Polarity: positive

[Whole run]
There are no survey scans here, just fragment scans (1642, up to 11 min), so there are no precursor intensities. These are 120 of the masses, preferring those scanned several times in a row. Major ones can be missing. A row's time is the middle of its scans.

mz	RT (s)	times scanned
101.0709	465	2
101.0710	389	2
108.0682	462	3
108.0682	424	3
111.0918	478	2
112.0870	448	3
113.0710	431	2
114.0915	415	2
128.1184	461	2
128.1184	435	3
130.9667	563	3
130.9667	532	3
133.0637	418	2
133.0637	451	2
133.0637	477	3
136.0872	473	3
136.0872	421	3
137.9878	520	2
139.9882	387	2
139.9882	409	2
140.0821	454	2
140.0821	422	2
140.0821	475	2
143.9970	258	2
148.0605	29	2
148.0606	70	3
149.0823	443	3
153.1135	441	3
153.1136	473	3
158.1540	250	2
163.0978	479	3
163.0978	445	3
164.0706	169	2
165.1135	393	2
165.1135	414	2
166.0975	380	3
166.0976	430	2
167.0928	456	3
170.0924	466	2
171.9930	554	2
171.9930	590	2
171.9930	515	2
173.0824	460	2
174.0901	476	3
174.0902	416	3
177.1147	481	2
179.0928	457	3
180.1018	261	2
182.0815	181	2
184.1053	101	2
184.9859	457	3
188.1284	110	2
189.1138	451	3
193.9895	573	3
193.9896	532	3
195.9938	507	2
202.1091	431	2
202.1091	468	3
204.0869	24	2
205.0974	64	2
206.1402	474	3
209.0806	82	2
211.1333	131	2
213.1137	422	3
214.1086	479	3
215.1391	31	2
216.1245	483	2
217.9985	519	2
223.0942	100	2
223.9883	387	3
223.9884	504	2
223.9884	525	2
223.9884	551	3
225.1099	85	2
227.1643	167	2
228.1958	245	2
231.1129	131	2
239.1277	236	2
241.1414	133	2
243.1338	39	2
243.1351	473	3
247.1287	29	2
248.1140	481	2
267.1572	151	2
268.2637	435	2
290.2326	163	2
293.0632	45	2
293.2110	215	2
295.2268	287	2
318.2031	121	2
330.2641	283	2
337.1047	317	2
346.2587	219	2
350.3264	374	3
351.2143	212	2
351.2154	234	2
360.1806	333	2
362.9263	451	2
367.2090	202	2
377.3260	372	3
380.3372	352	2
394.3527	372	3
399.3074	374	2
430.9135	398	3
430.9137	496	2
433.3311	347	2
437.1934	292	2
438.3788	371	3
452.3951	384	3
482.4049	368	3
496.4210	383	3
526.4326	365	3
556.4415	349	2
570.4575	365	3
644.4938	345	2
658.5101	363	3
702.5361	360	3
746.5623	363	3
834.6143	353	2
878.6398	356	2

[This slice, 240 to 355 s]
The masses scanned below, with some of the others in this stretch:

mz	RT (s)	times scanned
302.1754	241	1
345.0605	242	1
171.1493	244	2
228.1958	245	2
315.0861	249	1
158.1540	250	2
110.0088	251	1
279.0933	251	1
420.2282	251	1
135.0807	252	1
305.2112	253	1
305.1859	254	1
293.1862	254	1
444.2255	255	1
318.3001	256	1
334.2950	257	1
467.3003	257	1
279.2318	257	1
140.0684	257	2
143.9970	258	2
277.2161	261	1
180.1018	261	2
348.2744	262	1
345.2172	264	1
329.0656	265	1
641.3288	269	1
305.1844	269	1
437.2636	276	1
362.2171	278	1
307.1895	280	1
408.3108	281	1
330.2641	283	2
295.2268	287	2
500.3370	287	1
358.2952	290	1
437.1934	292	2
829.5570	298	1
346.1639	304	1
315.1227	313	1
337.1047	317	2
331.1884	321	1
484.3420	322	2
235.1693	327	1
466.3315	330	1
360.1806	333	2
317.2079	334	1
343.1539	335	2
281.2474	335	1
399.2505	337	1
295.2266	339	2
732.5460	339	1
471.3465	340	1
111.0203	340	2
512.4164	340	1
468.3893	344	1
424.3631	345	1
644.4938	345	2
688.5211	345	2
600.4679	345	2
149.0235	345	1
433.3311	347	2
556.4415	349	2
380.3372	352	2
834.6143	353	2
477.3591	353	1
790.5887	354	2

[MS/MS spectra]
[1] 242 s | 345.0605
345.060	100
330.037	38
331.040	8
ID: Ion formula C17H13O8+; adduct and structure open. Confidence 0.99.
Peak assignments: 345.060 C17H13O8+ precursor | 330.037 C16H10O8+•

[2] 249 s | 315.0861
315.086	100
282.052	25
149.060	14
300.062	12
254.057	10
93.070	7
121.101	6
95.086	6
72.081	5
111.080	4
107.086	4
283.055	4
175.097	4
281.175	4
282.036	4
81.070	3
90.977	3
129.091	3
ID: Likely formula C17H14O6 ([M+H]+, ion C17H15O6+). Confidence 0.96.
Peak assignments: 315.086 C17H15O6+ precursor | 300.062 C16H12O6+• | 282.052 C16H10O5+• | 254.057 C15H10O4+• | 149.060 C9H9O2+ | 93.070 C7H9+ | 81.070 C6H9+

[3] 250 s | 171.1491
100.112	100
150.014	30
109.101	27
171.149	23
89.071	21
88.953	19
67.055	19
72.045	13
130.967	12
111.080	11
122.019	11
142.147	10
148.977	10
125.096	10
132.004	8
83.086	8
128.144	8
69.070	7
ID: Likely formula C9H18N2O ([M+H]+, ion C9H19N2O+). Confidence 0.84.
Peak assignments: 171.149 C9H19N2O+ precursor | 128.144 C8H18N+ (HNCO lost) | 125.096 C8H13O+ (CH6N2 lost) | 111.080 C7H11O+ (C2H8N2 lost) | 109.101 C8H13+ (CH6N2O lost) | 100.112 C6H14N+ (C3H5NO lost) | 89.071 C3H9N2O+ (C6H10 lost) | 83.086 C6H11+ (C3H8N2O lost) | 72.045 C3H6NO+ (C6H13N lost) | 69.070 C5H9+ | 67.055 C5H7+

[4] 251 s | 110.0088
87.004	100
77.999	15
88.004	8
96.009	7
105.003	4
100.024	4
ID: Likely magnesium adduct ion: MgC3H4NO2+. Confidence 0.94.

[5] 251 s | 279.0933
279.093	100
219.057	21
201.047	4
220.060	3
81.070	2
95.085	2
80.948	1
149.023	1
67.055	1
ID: Ion formula probably C18H16OP+.

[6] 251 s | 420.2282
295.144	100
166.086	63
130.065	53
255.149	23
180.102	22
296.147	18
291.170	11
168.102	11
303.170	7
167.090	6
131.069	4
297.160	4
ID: Ion formula probably C25H30N3O3+. Confidence 0.61.
Peak assignments: 303.170 C17H23N2O3+ | 297.160 C18H21N2O2+ | 295.144 C18H19N2O2+ | 291.170 C16H23N2O3+ | 255.149 C16H19N2O+ | 180.102 C10H14NO2+ | 168.102 C9H14NO2+ | 166.086 C9H12NO2+ | 130.065 C9H8N+

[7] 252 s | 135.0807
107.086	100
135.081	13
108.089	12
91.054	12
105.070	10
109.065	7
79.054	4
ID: Likely formula C9H10O ([M+H]+, ion C9H11O+). Confidence 0.88. Likely class: Benzene and substituted derivatives.
Chance of each structure for C9H10O [M+H]+: 15% 3,4-Dimethylbenzaldehyde, Cc1ccc(C=O)cc1C | 7% 2,4-Dimethylbenzaldehyde, Cc1ccc(C=O)c(C)c1 | 4% 3,5-Dimethylbenzaldehyde, Cc1cc(C)cc(C=O)c1 | 74% other
Peak assignments: 135.081 C9H11O+ precursor | 109.065 C7H9O+ (C2H2 lost) | 107.086 C8H11+ (CO lost) | 105.070 C8H9+ (CH2O lost) | 91.054 C7H7+ (C2H4O lost) | 79.054 C6H7+ (C3H4O lost)

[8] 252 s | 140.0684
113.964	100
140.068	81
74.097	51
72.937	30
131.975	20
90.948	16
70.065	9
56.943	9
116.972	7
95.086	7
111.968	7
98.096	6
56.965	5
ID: Ion formula probably C5H11NNaO2+. This spectrum alone may not be enough to confirm it. Much of the strong signal is not assigned to this ion.

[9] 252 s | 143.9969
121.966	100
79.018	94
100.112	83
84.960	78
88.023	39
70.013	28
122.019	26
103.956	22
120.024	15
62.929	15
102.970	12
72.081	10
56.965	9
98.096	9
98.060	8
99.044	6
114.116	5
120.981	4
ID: Small ions: 79.018 C5H3O+. Formula: undetermined. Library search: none.

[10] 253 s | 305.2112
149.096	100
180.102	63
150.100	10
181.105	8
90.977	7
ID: Likely formula C19H28O3 ([M+H]+, ion C19H29O3+). A better scan would help confirm this. Confidence 0.91.
Chance of each structure for C19H28O3 [M+H]+: 14% Cc1cc(C)c2c(c1C)OC(C)(CCCC(C)C(=O)O)CC2 (in silico) | 86% other
Peak assignments: 149.096 C10H13O+

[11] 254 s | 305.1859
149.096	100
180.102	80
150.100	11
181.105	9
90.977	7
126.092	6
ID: Ion formula probably C17H25N2O3+. Another ion of the same compound would help confirm this. Confidence 0.79.
Peak assignments: 180.102 C10H14NO2+ | 149.096 C10H13O+ | 126.092 C7H12NO+

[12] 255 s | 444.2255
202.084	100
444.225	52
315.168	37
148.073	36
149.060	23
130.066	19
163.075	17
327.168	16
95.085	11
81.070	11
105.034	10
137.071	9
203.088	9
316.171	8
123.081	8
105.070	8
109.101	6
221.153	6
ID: Ion formula probably C25H31N3NaO3+. A better scan would help confirm this. Confidence 0.87.
Peak assignments: 444.225 C25H31N3NaO3+ precursor | 327.168 C17H24N2NaO3+ | 315.168 C16H24N2NaO3+ | 221.153 C14H21O2+ | 202.084 C10H13NNaO2+ | 163.075 C10H11O2+ | 149.060 C9H9O2+ | 148.073 C7H11NNaO+ | 137.071 C7H9N2O+ | 130.066 C9H8N+ | 123.081 C8H11O+ | 109.101 C8H13+ | 105.070 C8H9+ | 105.034 C7H5O+ | 95.085 C7H11+ | 81.070 C6H9+

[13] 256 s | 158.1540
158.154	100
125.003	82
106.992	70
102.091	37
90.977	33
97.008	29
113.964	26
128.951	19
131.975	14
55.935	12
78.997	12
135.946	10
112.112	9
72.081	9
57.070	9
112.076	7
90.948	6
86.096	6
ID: Ion formula C9H20NO+; adduct and structure open. Much of the strong signal is not assigned to this ion.

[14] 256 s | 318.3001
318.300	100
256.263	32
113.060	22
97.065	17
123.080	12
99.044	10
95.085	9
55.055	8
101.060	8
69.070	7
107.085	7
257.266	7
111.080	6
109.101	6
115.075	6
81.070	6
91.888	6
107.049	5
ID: Ion formula probably C18H40NO3+. Confidence 0.79.
Peak assignments: 318.300 C18H40NO3+ precursor | 256.263 C16H34NO+ (C2H6O2 lost) | 123.080 C8H11O+ | 115.075 C6H11O2+ | 113.060 C6H9O2+ | 111.080 C7H11O+ | 109.101 C8H13+ | 107.085 C8H11+ | 101.060 C5H9O2+ | 99.044 C5H7O2+ | 97.065 C6H9O+ | 95.085 C7H11+ | 81.070 C6H9+ | 69.070 C5H9+ | 55.055 C4H7+

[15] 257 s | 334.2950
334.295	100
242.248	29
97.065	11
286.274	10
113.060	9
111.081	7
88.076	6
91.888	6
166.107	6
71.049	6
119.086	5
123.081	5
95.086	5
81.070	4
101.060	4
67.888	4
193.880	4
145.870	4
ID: Ion formula probably C18H40NO4+. Confidence 0.57.
Peak assignments: 334.295 C18H40NO4+ precursor | 286.274 C17H36NO2+ (CH4O2 lost) | 242.248 C15H32NO+ (C3H8O3 lost) | 166.107 C6H16NO4+ | 123.081 C8H11O+ | 119.086 C9H11+ | 113.060 C6H9O2+ | 111.081 C7H11O+ | 101.060 C5H9O2+ | 97.065 C6H9O+ | 95.086 C7H11+ | 88.076 C4H10NO+ | 81.070 C6H9+ | 71.049 C4H7O+

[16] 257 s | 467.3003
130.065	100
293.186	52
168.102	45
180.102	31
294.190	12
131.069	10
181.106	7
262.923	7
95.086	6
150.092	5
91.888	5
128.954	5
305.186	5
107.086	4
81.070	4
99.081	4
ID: Ion formula probably C26H43O7+. Another ion of the same compound would help confirm this. Much of the strong signal is not assigned to this ion.

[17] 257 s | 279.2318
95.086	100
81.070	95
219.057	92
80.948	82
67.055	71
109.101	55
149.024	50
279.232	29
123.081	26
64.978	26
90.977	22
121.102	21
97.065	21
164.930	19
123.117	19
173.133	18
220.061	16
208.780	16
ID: Likely formula C18H30O2 ([M+H]+, ion C18H31O2+).

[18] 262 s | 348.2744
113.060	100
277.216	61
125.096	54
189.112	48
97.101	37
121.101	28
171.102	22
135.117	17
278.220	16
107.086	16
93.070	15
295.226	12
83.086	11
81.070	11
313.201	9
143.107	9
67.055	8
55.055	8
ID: Likely formula C18H34O5 ([M+NH4]+, ion C18H38NO5+). Confidence 0.96.
Peak assignments: 295.226 C18H31O3+ (2 H2O + NH3 lost) | 277.216 C18H29O2+ | 189.112 C9H17O4+ | 171.102 C9H15O3+ | 143.107 C8H15O2+ | 135.117 C10H15+ | 125.096 C8H13O+ | 121.101 C9H13+ | 113.060 C6H9O2+ | 107.086 C8H11+ | 97.101 C7H13+ | 93.070 C7H9+ | 83.086 C6H11+ | 81.070 C6H9+ | 67.055 C5H7+ | 55.055 C4H7+

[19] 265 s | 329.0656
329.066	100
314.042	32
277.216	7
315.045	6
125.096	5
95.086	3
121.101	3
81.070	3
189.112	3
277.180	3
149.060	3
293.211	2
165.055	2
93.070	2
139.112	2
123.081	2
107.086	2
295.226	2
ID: Likely formula C17H12O7 ([M+H]+, ion C17H13O7+). Confidence 0.92.
Peak assignments: 329.066 C17H13O7+ precursor | 314.042 C16H10O7+• | 165.055 C9H9O3+ | 149.060 C9H9O2+

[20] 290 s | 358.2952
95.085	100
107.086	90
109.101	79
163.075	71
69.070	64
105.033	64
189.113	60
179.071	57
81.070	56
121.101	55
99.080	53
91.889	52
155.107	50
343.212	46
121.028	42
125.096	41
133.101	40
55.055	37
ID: Ion formula probably C20H40NO4+. Confidence 0.73.
Peak assignments: 189.113 C9H17O4+ | 163.075 C10H11O2+ | 155.107 C9H15O2+ | 133.101 C10H13+ | 125.096 C8H13O+ | 121.101 C9H13+ | 121.028 C7H5O2+ | 109.101 C8H13+ | 107.086 C8H11+ | 105.033 C7H5O+ | 99.080 C6H11O+ | 95.085 C7H11+ | 81.070 C6H9+ | 69.070 C5H9+ | 55.055 C4H7+

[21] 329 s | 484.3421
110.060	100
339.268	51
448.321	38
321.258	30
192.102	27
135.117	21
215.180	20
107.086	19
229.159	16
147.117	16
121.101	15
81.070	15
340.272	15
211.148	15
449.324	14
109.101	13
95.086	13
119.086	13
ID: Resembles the [M+H]+ spectrum of Phe-DCA (CC(CCC(=O)NC(Cc1ccccc1)C(=O)O)C1CCC2C3CCC4CC(O)CCC4(C)C3CC(O)C12C, m/z 540.3684); the precursor differs by -C3H4O. (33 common, 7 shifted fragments) That gives C30H45NO4 ([M+H]+). The scaffold is a hypothesis.
Peak assignments: 448.321 C30H42NO2+ (2 H2O lost) | 339.268 C24H35O+ | 321.258 C24H33+ | 229.159 C16H21O+ | 215.180 C16H23+ | 211.148 C16H19+ | 192.102 C11H14NO2+ | 147.117 C11H15+ | 135.117 C10H15+ | 121.101 C9H13+ | 119.086 C9H11+ | 110.060 C6H8NO+ | 109.101 C8H13+ | 107.086 C8H11+ | 95.086 C7H11+ | 81.070 C6H9+

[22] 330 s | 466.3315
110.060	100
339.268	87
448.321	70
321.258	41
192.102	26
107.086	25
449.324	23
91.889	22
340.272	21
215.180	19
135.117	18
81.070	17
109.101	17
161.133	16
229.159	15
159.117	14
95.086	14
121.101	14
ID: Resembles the [M+H-H2O]+ spectrum of Phe-DCA (CC(CCC(=O)NC(Cc1ccccc1)C(=O)O)C1CCC2C3CCC4CC(O)CCC4(C)C3CC(O)C12C, m/z 522.3578); the precursor differs by -C3H4O. 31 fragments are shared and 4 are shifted. Ion formula C30H44NO3+. The link is tentative.
Peak assignments: 448.321 C30H42NO2+ (H2O lost) | 339.268 C24H35O+ | 321.258 C24H33+ | 229.159 C16H21O+ | 215.180 C16H23+ | 192.102 C11H14NO2+ | 161.133 C12H17+ | 159.117 C12H15+ | 135.117 C10H15+ | 121.101 C9H13+ | 110.060 C6H8NO+ | 109.101 C8H13+ | 107.086 C8H11+ | 95.086 C7H11+

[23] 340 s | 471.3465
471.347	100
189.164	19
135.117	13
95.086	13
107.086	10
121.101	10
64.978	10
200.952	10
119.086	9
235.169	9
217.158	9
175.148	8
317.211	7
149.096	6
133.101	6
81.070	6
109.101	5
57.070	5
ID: Formula C30H46O4, ion [M+H]+. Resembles enoxolone (CC1(C(=O)O)CCC2(C)CCC3(C)C(=CC(=O)C4C5(C)CCC(O)C(C)(C)C5CCC43C)C2C1) but not peak for peak; possibly an isomer. The spectrum does not separate it from CC1(C(=O)O)CCC2(C)CCC3(C)C(=C2C1)CC(=O)C1C2(C)CCC(O)C(C)(C)C2CCC13C. Class: Lipids and lipid-like molecules > Prenol lipids.
Peak assignments: 471.347 C30H47O4+ precursor | 317.211 C20H29O3+ | 235.169 C15H23O2+ | 217.158 C15H21O+ | 189.164 C14H21+ | 175.148 C13H19+ | 149.096 C10H13O+ | 135.117 C10H15+ | 133.101 C10H13+ | 121.101 C9H13+ | 119.086 C9H11+ | 109.101 C8H13+ | 107.086 C8H11+ | 95.086 C7H11+ | 81.070 C6H9+

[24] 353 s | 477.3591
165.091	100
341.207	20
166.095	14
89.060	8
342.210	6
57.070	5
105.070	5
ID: Likely formula C29H48O5 ([M+H]+, ion C29H49O5+). Confidence 0.93. Likely class: Prenol lipids.
Chance of each structure for C29H48O5 [M+H]+: 15% Cc1c(C)c2c(c(C)c1O)CCC(C)(CCCC(C)CCCC(C)(O)CCCC(C)C(=O)O)O2 (in silico) | 7% CC1=C(C)C(=O)C(CCC(C)(O)CCCC(C)CCCC(C)CCCC(C)C(=O)O)=C(C)C1=O | 78% other
Peak assignments: 165.091 C10H13O2+ | 105.070 C8H9+ | 57.070 C4H9+

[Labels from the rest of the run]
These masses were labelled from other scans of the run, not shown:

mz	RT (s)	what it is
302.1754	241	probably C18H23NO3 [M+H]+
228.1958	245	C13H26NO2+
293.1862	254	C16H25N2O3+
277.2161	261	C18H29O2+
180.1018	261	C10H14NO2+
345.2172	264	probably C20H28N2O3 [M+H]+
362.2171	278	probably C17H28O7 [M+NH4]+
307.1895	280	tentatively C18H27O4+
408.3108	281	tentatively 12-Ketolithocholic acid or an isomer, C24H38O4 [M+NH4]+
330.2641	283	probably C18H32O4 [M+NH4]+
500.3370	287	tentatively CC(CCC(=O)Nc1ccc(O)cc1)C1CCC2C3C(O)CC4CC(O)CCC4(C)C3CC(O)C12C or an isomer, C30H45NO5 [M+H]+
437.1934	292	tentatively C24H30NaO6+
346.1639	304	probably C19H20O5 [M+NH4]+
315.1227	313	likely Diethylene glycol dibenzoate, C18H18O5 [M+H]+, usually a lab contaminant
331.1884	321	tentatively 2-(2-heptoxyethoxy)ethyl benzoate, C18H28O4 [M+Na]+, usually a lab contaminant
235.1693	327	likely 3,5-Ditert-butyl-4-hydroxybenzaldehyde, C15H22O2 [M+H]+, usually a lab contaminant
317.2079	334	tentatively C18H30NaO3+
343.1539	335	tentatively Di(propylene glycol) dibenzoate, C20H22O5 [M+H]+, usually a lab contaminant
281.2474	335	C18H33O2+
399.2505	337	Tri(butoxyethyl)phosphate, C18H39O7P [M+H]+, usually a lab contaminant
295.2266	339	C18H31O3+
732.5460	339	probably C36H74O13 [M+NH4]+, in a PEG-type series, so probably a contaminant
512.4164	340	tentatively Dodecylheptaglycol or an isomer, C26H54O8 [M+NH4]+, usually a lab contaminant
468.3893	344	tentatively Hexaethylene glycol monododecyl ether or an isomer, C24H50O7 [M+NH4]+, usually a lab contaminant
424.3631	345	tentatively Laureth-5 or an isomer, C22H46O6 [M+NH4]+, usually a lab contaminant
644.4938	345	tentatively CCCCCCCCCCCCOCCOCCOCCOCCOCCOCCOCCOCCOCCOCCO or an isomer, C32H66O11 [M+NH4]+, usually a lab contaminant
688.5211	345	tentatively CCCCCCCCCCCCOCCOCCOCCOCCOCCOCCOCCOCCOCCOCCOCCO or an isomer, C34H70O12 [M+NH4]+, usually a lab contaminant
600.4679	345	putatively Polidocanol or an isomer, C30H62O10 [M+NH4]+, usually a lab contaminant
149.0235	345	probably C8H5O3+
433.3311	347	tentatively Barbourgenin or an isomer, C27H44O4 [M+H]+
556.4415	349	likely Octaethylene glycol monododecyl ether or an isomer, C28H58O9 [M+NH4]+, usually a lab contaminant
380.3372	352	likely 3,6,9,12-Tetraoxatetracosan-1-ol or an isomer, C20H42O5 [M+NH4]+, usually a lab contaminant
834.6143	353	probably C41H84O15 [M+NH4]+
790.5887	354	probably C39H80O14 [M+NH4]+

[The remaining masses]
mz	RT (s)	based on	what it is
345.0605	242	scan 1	C17H13O8+
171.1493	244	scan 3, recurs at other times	probably C9H18N2O [M+H]+ (perhaps background, or a peak's tail)
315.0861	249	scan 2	probably C17H14O6 [M+H]+
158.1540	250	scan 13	probably C9H20NO+ (the spectrum may be mixed)
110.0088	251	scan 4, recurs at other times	probably a magnesium adduct ion (perhaps background, or a peak's tail)
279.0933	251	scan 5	tentatively C18H16OP+
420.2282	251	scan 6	tentatively C25H30N3O3+
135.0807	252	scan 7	probably C9H10O [M+H]+
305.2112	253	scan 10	probably C19H28O3 [M+H]+
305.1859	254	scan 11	tentatively C17H25N2O3+
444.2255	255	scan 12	tentatively C25H31N3NaO3+
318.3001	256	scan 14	tentatively C18H40NO3+
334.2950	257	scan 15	tentatively C18H40NO4+
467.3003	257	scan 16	tentatively C26H43O7+ (the spectrum may be mixed)
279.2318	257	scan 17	probably C18H30O2 [M+H]+
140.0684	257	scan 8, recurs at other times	tentatively C5H11NNaO2+ (the spectrum may be mixed) (perhaps background, or a peak's tail)
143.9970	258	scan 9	no label
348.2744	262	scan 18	probably C18H34O5 [M+NH4]+
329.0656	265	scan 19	probably C17H12O7 [M+H]+
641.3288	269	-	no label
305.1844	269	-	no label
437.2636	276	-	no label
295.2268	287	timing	probably [M+H-H2O]+ of the molecule that gives 330.2641 (C18H32O4)
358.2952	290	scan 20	tentatively C20H40NO4+
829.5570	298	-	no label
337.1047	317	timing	probably [M+Na]+ of the molecule that gives 315.1227 (likely Diethylene glycol dibenzoate), usually a lab contaminant
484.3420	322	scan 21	probably C30H45NO4 [M+H]+
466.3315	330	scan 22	C30H44NO3+
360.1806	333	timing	probably [M+NH4]+ of the molecule that gives 343.1539 (tentatively Di(propylene glycol) dibenzoate), usually a lab contaminant
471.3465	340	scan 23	tentatively enoxolone or an isomer, C30H46O4 [M+H]+
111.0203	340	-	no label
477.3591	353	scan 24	probably C29H48O5 [M+H]+

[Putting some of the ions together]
- At 283 s, 2 masses probably come from one molecule, C18H32O4: 330.2641 [M+NH4]+ and 295.2268 [M+H-H2O]+.
- At 313 s, 2 masses probably come from one molecule, likely Diethylene glycol dibenzoate (C18H18O5), usually a lab contaminant: 315.1227 [M+H]+ and 337.1047 [M+Na]+.
- At 335 s, 2 masses probably come from one molecule, tentatively Di(propylene glycol) dibenzoate (C20H22O5), usually a lab contaminant: 343.1539 [M+H]+ and 360.1806 [M+NH4]+.